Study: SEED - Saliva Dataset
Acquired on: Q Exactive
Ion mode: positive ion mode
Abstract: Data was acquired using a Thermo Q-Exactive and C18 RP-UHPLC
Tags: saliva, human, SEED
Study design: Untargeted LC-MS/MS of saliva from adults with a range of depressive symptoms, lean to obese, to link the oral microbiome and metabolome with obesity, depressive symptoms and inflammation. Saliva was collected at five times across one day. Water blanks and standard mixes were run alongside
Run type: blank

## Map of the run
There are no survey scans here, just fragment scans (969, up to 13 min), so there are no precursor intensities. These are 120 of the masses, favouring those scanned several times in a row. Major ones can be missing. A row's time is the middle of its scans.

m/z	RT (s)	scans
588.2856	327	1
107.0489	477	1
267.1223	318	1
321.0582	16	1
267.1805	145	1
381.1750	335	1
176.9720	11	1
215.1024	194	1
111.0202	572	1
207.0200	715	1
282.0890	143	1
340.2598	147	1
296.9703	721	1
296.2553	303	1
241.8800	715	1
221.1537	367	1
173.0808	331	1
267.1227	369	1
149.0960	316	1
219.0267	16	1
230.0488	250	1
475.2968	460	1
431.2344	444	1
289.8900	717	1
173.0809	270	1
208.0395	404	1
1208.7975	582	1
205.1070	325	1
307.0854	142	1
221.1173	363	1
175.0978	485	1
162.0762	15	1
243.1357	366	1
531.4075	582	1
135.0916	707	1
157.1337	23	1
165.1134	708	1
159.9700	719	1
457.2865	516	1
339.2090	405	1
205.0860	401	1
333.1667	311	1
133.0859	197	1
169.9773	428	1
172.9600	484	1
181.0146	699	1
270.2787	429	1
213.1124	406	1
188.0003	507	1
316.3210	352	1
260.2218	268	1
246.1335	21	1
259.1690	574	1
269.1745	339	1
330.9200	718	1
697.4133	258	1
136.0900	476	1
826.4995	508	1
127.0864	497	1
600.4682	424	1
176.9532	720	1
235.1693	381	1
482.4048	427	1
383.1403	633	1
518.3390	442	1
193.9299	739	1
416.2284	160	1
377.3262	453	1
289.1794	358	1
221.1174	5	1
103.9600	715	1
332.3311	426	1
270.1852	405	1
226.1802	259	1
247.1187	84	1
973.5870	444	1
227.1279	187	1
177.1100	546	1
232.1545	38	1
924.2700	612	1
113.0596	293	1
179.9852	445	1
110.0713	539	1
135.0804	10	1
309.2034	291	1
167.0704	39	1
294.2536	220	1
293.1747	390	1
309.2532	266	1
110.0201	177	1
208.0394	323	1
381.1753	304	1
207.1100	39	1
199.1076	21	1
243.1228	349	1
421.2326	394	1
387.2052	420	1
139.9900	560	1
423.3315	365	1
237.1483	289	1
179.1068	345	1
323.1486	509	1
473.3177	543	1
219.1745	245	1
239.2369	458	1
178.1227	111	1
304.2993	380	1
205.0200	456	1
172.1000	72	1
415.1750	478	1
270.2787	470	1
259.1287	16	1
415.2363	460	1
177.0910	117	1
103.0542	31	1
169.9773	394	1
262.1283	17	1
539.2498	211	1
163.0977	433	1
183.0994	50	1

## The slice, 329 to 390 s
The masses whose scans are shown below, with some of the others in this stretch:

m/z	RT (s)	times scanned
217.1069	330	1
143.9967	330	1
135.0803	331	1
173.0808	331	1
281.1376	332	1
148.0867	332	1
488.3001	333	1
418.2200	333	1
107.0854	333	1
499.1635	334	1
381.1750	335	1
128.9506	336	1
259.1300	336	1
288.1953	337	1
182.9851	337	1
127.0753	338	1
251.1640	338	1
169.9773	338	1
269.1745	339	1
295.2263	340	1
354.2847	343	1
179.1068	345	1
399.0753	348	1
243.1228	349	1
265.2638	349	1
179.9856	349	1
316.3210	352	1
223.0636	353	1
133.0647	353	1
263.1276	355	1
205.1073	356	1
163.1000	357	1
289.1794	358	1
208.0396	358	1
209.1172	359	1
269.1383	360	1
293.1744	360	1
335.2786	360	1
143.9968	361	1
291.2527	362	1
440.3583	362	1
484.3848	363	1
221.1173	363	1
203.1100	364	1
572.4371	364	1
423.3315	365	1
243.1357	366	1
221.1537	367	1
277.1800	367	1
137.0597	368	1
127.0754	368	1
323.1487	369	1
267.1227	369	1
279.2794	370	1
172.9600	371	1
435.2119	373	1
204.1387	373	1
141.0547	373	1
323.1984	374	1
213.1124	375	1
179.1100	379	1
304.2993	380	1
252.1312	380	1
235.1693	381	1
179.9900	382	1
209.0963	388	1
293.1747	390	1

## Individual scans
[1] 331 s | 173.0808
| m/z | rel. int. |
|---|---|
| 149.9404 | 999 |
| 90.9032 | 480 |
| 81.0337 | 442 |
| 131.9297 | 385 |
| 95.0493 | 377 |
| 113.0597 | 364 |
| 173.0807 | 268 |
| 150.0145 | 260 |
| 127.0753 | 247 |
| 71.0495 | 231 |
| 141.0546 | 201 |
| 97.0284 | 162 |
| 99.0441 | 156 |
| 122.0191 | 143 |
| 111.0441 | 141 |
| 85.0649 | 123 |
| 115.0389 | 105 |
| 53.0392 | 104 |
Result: Ion formula probably C8H13O4+.
Peak formulas, by exact mass:
m/z 173.0807 C8H13O4+ precursor
m/z 141.0546 C7H9O3+
m/z 127.0753 C7H11O2+
m/z 115.0389 C5H7O3+
m/z 113.0597 C6H9O2+
m/z 111.0441 C6H7O2+
m/z 99.0441 C5H7O2+
m/z 97.0284 C5H5O2+
m/z 95.0493 C6H7O+
m/z 85.0649 C5H9O+
m/z 81.0337 C5H5O+
m/z 71.0495 C4H7O+
m/z 53.0392 C4H5+

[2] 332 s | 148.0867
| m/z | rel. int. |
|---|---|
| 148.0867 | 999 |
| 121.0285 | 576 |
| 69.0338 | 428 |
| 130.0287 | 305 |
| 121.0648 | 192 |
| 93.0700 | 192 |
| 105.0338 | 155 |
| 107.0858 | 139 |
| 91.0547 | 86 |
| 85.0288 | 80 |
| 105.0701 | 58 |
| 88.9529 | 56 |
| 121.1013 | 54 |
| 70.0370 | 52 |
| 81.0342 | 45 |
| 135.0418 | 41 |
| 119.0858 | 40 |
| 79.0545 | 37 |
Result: Ion formula probably C8H10N3+. The call may need more than this one scan.

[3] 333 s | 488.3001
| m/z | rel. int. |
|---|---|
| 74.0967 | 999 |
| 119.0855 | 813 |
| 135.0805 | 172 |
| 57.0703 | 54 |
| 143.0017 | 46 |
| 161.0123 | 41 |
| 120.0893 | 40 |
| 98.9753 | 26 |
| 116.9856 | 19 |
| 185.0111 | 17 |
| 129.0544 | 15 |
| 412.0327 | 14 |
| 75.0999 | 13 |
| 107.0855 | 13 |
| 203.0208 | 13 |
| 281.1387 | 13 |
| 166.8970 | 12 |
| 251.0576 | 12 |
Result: Fragments with one fitting formula: 135.0805 C9H11O+, 119.0855 C9H11+, 74.0967 C4H12N+, 57.0703 C4H9+. No formula scored well. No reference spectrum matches.

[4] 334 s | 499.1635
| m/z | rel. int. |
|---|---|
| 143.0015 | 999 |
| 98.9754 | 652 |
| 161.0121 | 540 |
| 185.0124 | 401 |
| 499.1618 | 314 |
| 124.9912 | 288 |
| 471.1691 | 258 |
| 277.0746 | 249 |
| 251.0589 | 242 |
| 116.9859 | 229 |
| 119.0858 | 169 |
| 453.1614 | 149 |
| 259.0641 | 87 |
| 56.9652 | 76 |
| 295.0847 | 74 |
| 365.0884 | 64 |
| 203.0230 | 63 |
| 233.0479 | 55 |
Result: Mass differences fit CO to 471.1691. Fragments with one fitting formula: 119.0858 C9H11+. No formula scored well. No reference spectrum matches.

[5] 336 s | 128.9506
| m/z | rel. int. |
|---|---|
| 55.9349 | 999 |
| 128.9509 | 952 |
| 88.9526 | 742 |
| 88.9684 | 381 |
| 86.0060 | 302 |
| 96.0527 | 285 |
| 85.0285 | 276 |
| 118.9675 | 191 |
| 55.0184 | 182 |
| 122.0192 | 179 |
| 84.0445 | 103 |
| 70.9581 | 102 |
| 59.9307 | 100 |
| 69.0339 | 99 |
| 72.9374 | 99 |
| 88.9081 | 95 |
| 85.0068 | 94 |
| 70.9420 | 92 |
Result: Reads as inorganic or metal-containing ion. A better scan would help confirm this.

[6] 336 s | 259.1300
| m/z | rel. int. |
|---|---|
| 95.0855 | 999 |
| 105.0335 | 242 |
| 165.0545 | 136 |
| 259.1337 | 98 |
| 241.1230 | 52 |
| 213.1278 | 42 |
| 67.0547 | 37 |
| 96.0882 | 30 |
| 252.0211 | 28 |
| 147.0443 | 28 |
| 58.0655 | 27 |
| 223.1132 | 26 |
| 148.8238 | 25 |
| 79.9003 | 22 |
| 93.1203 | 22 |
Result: Ion formula probably C16H19O3+.
Peak formulas, by exact mass:
m/z 259.1337 C16H19O3+ precursor
m/z 241.1230 C16H17O2+
m/z 213.1278 C15H17O+
m/z 165.0545 C9H9O3+
m/z 105.0335 C7H5O+
m/z 95.0855 C7H11+

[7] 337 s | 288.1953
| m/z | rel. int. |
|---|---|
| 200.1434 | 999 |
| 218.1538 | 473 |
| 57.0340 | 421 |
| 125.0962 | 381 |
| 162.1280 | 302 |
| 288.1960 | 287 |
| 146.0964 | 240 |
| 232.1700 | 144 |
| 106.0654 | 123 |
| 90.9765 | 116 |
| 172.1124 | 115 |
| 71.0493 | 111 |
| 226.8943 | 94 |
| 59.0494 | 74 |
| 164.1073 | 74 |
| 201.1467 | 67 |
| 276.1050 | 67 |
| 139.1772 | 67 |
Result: Ion formula probably C18H26NO2+. A better scan would help confirm this.
Peak formulas, by exact mass:
m/z 288.1960 C18H26NO2+ precursor
m/z 232.1700 C15H22NO+
m/z 218.1538 C14H20NO+
m/z 200.1434 C14H18N+
m/z 172.1124 C12H14N+
m/z 164.1073 C10H14NO+
m/z 162.1280 C11H16N+
m/z 146.0964 C10H12N+
m/z 125.0962 C8H13O+
m/z 106.0654 C7H8N+
m/z 71.0493 C4H7O+
m/z 59.0494 C3H7O+
m/z 57.0340 C3H5O+

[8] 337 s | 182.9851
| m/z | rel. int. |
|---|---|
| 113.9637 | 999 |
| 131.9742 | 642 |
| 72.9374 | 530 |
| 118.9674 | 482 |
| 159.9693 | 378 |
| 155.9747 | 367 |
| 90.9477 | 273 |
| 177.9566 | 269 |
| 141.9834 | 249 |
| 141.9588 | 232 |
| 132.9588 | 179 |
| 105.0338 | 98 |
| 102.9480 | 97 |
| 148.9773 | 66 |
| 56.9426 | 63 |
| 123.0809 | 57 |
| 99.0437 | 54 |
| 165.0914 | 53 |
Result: Reads as inorganic or metal-containing ion.

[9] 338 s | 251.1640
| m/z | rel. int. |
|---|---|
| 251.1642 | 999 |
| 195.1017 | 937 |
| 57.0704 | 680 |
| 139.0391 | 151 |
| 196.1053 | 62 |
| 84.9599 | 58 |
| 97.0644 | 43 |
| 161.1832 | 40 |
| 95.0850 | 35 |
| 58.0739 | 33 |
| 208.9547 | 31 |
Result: [M+H]+ of C15H22O3, probably 3,5-Di-Tert-Butyl-4-Hydroxybenzoic Acid, CC(C)(C)c1cc(C(=O)O)cc(C(C)(C)C)c1O. Likely class: Benzene and substituted derivatives.
Peak formulas, by exact mass:
m/z 251.1642 C15H23O3+ precursor
m/z 195.1017 C11H15O3+ from *c1cc(C(=O)O)cc(C(C)(C)C)c1O
m/z 139.0391 C7H7O3+
m/z 97.0644 C6H9O+
m/z 57.0704 C4H9+ from *C(C)(C)C
Candidates for C15H22O3 [M+H]+, with the chance of each:
3,5-Di-Tert-Butyl-4-Hydroxybenzoic Acid, CC(C)(C)c1cc(C(=O)O)cc(C(C)(C)C)c1O: 0.70
something else: 0.30

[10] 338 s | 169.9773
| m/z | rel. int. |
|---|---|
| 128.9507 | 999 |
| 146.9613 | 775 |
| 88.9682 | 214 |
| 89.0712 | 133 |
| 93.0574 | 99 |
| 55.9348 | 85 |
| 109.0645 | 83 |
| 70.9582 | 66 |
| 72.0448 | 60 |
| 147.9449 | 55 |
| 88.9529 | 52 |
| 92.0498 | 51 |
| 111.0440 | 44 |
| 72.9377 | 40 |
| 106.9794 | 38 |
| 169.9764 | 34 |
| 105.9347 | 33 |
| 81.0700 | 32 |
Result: Reads as inorganic or metal-containing ion.

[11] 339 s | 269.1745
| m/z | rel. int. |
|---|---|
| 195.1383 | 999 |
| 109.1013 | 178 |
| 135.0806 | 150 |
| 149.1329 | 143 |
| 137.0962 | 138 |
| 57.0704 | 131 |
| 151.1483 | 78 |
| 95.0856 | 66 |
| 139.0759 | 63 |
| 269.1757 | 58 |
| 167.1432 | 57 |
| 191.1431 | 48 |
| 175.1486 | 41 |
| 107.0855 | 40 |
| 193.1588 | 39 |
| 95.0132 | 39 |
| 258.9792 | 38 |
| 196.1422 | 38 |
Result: C15H25O4+; most likely C15H24O4 as [M+H]+. No structure assigned.
Peak formulas, by exact mass:
m/z 269.1757 C15H25O4+ precursor
m/z 195.1383 C12H19O2+
m/z 191.1431 C13H19O+
m/z 175.1486 C13H19+
m/z 167.1432 C11H19O+
m/z 151.1483 C11H19+
m/z 149.1329 C11H17+
m/z 139.0759 C8H11O2+
m/z 137.0962 C9H13O+
m/z 135.0806 C9H11O+
m/z 109.1013 C8H13+
m/z 107.0855 C8H11+
m/z 95.0856 C7H11+
m/z 57.0704 C4H9+

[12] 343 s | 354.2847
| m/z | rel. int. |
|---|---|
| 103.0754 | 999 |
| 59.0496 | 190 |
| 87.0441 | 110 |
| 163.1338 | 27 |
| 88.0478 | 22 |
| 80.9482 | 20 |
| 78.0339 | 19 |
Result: C17H40NO6+; most likely C17H36O6 as [M+NH4]+. No structure assigned.
Peak formulas, by exact mass:
m/z 103.0754 C5H11O2+
m/z 87.0441 C4H7O2+
m/z 59.0496 C3H7O+
Candidates for C17H36O6 [M+NH4]+, with the chance of each:
CCCCOCCOCCOCOCCOCCOCCCC: 0.42
something else: 0.58

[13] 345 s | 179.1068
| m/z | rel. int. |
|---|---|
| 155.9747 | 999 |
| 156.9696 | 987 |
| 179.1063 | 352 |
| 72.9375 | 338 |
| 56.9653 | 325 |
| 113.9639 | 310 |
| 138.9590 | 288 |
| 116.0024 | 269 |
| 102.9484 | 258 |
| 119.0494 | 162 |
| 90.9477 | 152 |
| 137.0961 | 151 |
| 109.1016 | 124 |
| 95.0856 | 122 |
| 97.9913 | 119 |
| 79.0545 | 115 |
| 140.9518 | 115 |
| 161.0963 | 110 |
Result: Ion formula probably C11H15O2+. The call may need more than this one scan. Some main peaks are unassigned, so the spectrum may be mixed.

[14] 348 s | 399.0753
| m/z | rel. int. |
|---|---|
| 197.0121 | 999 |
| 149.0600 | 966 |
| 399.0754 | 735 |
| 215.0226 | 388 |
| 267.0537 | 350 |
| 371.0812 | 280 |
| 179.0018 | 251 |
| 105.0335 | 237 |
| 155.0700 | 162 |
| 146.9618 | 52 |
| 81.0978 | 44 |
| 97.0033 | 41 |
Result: Mass differences fit CO to 371.0812. Candidate ion formulas, none certain: C22H17NaO4P+, score 0.10. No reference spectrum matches.

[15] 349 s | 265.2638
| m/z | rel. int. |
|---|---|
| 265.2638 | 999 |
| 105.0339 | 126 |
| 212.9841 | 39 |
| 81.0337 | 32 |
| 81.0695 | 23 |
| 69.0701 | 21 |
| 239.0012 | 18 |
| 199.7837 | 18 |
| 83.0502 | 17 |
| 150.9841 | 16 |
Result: Fragments with one fitting formula: 81.0695 C6H9+, 69.0701 C5H9+. No formula scored well. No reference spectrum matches.

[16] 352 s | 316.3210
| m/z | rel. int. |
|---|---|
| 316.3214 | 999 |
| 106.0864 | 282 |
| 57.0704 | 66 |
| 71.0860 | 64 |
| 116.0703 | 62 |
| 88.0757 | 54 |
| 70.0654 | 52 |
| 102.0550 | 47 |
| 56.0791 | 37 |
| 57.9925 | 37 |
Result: The ion is C19H42NO2+.
Peak formulas, by exact mass:
m/z 316.3214 C19H42NO2+ precursor
m/z 71.0860 C5H11+
m/z 57.0704 C4H9+

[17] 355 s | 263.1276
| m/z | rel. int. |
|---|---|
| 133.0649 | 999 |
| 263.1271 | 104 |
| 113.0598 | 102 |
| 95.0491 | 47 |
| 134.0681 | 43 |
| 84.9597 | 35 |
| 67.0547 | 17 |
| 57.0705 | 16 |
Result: The ion is C15H19O4+. Likely class: Benzene and substituted derivatives.
Peak formulas, by exact mass:
m/z 263.1271 C15H19O4+ precursor
m/z 133.0649 C9H9O+
m/z 113.0598 C6H9O2+
m/z 95.0491 C6H7O+

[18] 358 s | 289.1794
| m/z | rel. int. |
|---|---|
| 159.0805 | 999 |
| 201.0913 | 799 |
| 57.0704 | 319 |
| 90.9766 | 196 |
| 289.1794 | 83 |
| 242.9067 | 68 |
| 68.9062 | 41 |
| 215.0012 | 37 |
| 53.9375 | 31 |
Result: Candidate ion formulas, none certain: C18H25O3+, score 0.74. If C18H25O3+: peaks explained: 201.0913 C13H13O2+, 159.0805 C11H11O+, 57.0704 C4H9+. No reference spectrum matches.

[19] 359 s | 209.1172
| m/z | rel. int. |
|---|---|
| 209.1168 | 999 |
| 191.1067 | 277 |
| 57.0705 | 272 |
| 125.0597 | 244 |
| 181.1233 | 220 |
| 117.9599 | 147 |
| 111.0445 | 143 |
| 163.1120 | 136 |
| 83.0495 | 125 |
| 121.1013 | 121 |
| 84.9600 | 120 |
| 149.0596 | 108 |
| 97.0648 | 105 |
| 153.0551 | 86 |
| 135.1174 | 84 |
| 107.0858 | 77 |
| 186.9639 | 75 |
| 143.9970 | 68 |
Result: The ion is C12H17O3+.
Peak formulas, by exact mass:
m/z 209.1168 C12H17O3+ precursor
m/z 191.1067 C12H15O2+
m/z 181.1233 C11H17O2+
m/z 163.1120 C11H15O+
m/z 153.0551 C8H9O3+
m/z 149.0596 C9H9O2+
m/z 135.1174 C10H15+
m/z 125.0597 C7H9O2+
m/z 121.1013 C9H13+
m/z 111.0445 C6H7O2+
m/z 107.0858 C8H11+
m/z 97.0648 C6H9O+
m/z 83.0495 C5H7O+
m/z 57.0705 C4H9+

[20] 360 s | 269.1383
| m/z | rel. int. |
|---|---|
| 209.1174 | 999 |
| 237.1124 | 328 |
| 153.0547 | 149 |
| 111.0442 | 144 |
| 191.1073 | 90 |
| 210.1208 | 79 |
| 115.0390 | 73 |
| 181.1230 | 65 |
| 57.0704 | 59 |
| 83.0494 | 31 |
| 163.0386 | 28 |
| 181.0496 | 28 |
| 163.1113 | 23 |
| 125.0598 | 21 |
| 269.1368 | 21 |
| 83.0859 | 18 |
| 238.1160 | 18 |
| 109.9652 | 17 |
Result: C14H21O5+; most likely C14H20O5 as [M+H]+. No structure assigned.
Peak formulas, by exact mass:
m/z 269.1368 C14H21O5+ precursor
m/z 237.1124 C13H17O4+
m/z 209.1174 C12H17O3+
m/z 191.1073 C12H15O2+
m/z 181.1230 C11H17O2+
m/z 153.0547 C8H9O3+
m/z 115.0390 C5H7O3+
m/z 111.0442 C6H7O2+
m/z 57.0704 C4H9+
Candidates for C14H20O5 [M+H]+, with the chance of each:
methyl 5-(4,4-dimethyl-2,6-dioxocyclohexyl)-5-oxopentanoate, COC(=O)CCCC(=O)C1C(=O)CC(C)(C)CC1=O: 0.18
COC(=O)CC1CCOC(=O)C12CC(C)(C)CC2=O: 0.12
COC(=O)CCC(O)=C1C(=O)CC(C)(C)C(C)C1=O (in silico): 0.04
something else: 0.66

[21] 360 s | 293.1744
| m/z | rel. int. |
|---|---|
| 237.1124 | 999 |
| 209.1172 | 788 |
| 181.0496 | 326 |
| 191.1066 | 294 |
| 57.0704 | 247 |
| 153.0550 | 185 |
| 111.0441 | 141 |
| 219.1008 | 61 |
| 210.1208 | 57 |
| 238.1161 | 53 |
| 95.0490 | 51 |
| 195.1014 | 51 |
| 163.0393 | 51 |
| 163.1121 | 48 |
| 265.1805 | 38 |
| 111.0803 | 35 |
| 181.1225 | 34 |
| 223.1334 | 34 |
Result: C17H25O4+; most likely C17H24O4 as [M+H]+. No structure assigned.
Peak formulas, by exact mass:
m/z 237.1124 C13H17O4+
m/z 219.1008 C13H15O3+
m/z 209.1172 C12H17O3+
m/z 195.1014 C11H15O3+
m/z 191.1066 C12H15O2+
m/z 181.0496 C9H9O4+
m/z 163.1121 C11H15O+
m/z 163.0393 C9H7O3+
m/z 153.0550 C8H9O3+
m/z 111.0441 C6H7O2+
m/z 95.0490 C6H7O+
m/z 57.0704 C4H9+

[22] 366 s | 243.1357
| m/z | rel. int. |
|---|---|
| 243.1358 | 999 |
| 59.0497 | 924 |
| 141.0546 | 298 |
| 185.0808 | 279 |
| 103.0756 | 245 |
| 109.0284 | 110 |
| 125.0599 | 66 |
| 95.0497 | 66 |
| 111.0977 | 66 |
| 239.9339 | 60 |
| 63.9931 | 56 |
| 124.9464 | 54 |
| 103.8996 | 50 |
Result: The ion is C14H20NaO2+. Another ion of the same compound would help confirm this.
Peak formulas, by exact mass:
m/z 243.1358 C14H20NaO2+ precursor
m/z 125.0599 C7H9O2+
m/z 109.0284 C6H5O2+
m/z 103.0756 C5H11O2+
m/z 95.0497 C6H7O+
m/z 59.0497 C3H7O+

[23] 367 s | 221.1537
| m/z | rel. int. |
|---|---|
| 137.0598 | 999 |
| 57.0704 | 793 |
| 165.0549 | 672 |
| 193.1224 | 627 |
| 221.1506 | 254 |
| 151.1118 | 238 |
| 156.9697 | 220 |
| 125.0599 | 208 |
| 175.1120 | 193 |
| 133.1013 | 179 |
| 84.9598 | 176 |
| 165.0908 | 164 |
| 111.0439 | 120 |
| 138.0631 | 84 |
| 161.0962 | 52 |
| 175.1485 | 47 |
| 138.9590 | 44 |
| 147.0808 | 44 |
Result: The ion is C14H21O2+.
Peak formulas, by exact mass:
m/z 193.1224 C12H17O2+
m/z 175.1485 C13H19+
m/z 175.1120 C12H15O+
m/z 165.0908 C10H13O2+
m/z 161.0962 C11H13O+
m/z 151.1118 C10H15O+
m/z 147.0808 C10H11O+
m/z 137.0598 C8H9O2+
m/z 133.1013 C10H13+
m/z 125.0599 C7H9O2+
m/z 111.0439 C6H7O2+
m/z 57.0704 C4H9+

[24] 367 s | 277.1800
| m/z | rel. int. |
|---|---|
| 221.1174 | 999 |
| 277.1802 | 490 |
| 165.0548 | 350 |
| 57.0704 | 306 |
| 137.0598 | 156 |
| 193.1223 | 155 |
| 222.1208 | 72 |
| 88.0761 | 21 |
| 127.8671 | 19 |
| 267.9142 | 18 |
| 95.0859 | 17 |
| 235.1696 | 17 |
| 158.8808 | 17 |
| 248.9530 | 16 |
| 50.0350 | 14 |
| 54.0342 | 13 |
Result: C17H25O3+; most likely C17H24O3 as [M+H]+. No structure assigned.
Peak formulas, by exact mass:
m/z 277.1802 C17H25O3+ precursor
m/z 221.1174 C13H17O3+
m/z 193.1223 C12H17O2+
m/z 165.0548 C9H9O3+
m/z 137.0598 C8H9O2+
m/z 57.0704 C4H9+
Candidates for C17H24O3 [M+H]+, with the chance of each:
1-(3,5-ditert-butyl-4-hydroxyphenyl)propane-1,2-dione, CC(=O)C(=O)c1cc(C(C)(C)C)c(O)c(C(C)(C)C)c1: 0.10
CC(C)(C)C1=CC(=CC(=O)CO)C=C(C(C)(C)C)C1=O: 0.03
something else: 0.87

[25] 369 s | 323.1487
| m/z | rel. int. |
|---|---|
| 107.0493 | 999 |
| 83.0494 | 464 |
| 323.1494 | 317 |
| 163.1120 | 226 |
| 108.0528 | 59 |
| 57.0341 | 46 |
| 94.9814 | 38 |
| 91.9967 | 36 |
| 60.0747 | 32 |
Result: Candidate ion formulas, none certain: C17H23O6+, score 0.84. The first would be C17H22O6 as [M+H]+. If C17H23O6+: assigned product ions: 163.1120 C11H15O+, 107.0493 C7H7O+, 83.0494 C5H7O+, 57.0341 C3H5O+. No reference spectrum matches.

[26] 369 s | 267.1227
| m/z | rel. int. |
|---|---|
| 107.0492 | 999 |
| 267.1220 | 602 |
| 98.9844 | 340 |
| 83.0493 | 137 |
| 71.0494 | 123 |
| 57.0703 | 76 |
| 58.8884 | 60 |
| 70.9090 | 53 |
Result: The ion is C14H19O5+. A better scan would help confirm this.
Peak formulas, by exact mass:
m/z 267.1220 C14H19O5+ precursor
m/z 107.0492 C7H7O+
m/z 83.0493 C5H7O+
m/z 71.0494 C4H7O+
m/z 57.0703 C4H9+

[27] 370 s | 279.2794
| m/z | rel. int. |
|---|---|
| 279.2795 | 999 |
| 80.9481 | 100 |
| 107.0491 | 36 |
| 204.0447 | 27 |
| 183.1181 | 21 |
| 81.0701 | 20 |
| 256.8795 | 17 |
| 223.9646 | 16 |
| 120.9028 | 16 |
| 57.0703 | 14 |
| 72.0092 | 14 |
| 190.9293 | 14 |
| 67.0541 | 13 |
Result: Fragments with one fitting formula: 81.0701 C6H9+, 67.0541 C5H7+, 57.0703 C4H9+. No formula scored well. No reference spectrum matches.

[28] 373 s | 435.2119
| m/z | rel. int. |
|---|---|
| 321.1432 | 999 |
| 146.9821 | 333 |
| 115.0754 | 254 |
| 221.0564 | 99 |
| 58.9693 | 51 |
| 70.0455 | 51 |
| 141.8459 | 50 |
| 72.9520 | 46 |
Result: C18H37NaO8P+; most likely C18H37O8P as [M+Na]+. No structure assigned. Likely class: Organic phosphoric acids and derivatives.
Peak formulas, by exact mass:
m/z 321.1432 C12H27NaO6P+
m/z 146.9821 C2H5NaO4P+
m/z 115.0754 C6H11O2+
Candidates for C18H37O8P [M+Na]+, with the chance of each:
bis(2-butoxyethyl) 2-(4-oxobutoxy)ethyl phosphate, CCCCOCCOP(=O)(OCCOCCCC)OCCOCCCC=O: 0.11
CCCCOCCOP(=O)(OCCOCCCC)OCCOC(=O)CCC (in silico): 0.08
CCCCOCCOP(=O)(OCCOCCCC)OCCOC(=O)C(C)C (in silico): 0.03
something else: 0.78

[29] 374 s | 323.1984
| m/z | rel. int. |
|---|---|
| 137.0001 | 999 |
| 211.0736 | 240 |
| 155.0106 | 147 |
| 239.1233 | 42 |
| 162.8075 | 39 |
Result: [M+H]+ of C15H31O5P, probably butyl 3-dibutoxyphosphorylpropanoate, CCCCOC(=O)CCP(=O)(OCCCC)OCCCC. Likely class: Organic phosphonic acids and derivatives.
Peak formulas, by exact mass:
m/z 211.0736 C7H16O5P+
m/z 155.0106 C3H8O5P+
m/z 137.0001 C3H6O4P+
Candidates for C15H31O5P [M+H]+, with the chance of each:
butyl 3-dibutoxyphosphorylpropanoate, CCCCOC(=O)CCP(=O)(OCCCC)OCCCC: 0.72
something else: 0.28

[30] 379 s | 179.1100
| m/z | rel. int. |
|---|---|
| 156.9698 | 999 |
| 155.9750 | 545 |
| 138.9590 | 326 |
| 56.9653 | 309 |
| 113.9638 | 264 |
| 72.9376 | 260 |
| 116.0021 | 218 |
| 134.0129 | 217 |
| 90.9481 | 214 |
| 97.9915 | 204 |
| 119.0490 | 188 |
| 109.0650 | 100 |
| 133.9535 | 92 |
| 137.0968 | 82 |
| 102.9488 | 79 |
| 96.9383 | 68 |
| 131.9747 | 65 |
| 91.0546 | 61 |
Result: No formula scored well. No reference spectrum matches.

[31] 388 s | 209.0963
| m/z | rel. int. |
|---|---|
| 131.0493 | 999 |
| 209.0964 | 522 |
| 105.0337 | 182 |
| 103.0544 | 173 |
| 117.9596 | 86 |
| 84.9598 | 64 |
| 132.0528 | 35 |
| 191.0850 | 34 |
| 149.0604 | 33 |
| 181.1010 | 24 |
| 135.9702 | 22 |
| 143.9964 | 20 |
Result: Best structure, with high confidence: Chalcone, O=C(C=Cc1ccccc1)c1ccccc1 (C15H12O, [M+H]+). Likely class: Linear 1,3-diarylpropanoids.
Peak formulas, by exact mass:
m/z 209.0964 C15H13O+ precursor
m/z 131.0493 C9H7O+
m/z 105.0337 C7H5O+ benzoyl
m/z 103.0544 C8H7+ from *C=Cc1ccccc1
Candidates for C15H12O [M+H]+, with the chance of each:
Chalcone, O=C(C=Cc1ccccc1)c1ccccc1: 0.98
something else: 0.02

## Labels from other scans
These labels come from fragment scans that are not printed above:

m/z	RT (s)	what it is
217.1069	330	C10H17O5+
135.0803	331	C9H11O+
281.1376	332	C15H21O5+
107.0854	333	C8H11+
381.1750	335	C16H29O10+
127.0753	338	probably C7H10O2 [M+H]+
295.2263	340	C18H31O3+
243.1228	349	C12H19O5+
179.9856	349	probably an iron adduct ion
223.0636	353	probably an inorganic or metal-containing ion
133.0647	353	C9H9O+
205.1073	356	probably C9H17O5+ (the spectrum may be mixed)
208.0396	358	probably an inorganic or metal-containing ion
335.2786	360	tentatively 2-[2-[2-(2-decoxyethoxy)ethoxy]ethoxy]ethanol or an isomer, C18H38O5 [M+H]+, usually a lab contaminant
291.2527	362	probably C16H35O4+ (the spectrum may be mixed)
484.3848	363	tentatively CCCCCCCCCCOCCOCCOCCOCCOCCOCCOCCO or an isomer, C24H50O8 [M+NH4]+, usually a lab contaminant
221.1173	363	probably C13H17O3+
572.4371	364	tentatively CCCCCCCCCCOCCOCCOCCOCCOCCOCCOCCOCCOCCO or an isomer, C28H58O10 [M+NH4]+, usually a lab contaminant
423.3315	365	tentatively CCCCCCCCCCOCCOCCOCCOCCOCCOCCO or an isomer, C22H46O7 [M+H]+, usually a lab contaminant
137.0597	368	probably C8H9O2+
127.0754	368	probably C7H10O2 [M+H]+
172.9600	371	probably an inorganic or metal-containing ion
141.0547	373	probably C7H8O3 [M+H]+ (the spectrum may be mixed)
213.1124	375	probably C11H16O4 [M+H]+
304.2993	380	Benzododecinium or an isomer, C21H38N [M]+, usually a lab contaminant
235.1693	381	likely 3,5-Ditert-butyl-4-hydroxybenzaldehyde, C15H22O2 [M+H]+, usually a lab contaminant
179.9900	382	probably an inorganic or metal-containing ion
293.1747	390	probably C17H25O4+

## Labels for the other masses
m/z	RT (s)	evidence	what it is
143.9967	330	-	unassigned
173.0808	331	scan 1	tentatively C8H13O4+
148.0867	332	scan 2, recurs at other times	tentatively C8H10N3+ (perhaps background, or a peak's tail)
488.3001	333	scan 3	unassigned
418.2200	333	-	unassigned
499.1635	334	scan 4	unassigned
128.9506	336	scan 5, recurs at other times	probably an inorganic or metal-containing ion (perhaps background, or a peak's tail)
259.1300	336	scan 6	tentatively C16H19O3+
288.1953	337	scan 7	tentatively C18H26NO2+
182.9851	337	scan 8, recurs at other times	probably an inorganic or metal-containing ion (perhaps background, or a peak's tail)
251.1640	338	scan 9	likely 3,5-Di-Tert-Butyl-4-Hydroxybenzoic Acid, C15H22O3 [M+H]+, usually a lab contaminant
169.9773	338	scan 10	probably an inorganic or metal-containing ion
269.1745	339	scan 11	probably C15H24O4 [M+H]+
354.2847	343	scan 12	probably C17H36O6 [M+NH4]+
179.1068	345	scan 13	tentatively C11H15O2+ (the spectrum may be mixed)
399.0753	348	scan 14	unassigned
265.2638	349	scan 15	unassigned
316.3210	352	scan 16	C19H42NO2+
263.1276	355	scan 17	C15H19O4+
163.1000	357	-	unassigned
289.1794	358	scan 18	unassigned
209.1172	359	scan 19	C12H17O3+
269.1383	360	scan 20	probably C14H20O5 [M+H]+
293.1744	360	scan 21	probably C17H24O4 [M+H]+
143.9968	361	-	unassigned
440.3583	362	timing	probably [M+NH4]+ of the molecule that gives 423.3315 (tentatively CCCCCCCCCCOCCOCCOCCOCCOCCOCCO or an isomer), usually a lab contaminant
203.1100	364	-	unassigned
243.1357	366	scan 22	probably C14H20NaO2+
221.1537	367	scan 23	C14H21O2+
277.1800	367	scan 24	probably C17H24O3 [M+H]+
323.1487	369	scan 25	unassigned
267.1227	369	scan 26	probably C14H19O5+
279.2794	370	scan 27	unassigned
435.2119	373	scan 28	probably C18H37O8P [M+Na]+
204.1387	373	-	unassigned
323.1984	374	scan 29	likely butyl 3-dibutoxyphosphorylpropanoate, C15H31O5P [M+H]+, usually a lab contaminant
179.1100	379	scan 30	unassigned
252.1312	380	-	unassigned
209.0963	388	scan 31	Chalcone, C15H12O [M+H]+

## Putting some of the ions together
- At 365 s, 2 masses probably come from one molecule, tentatively CCCCCCCCCCOCCOCCOCCOCCOCCOCCO or an isomer (C22H46O7), usually a lab contaminant: 423.3315 [M+H]+ and 440.3583 [M+NH4]+.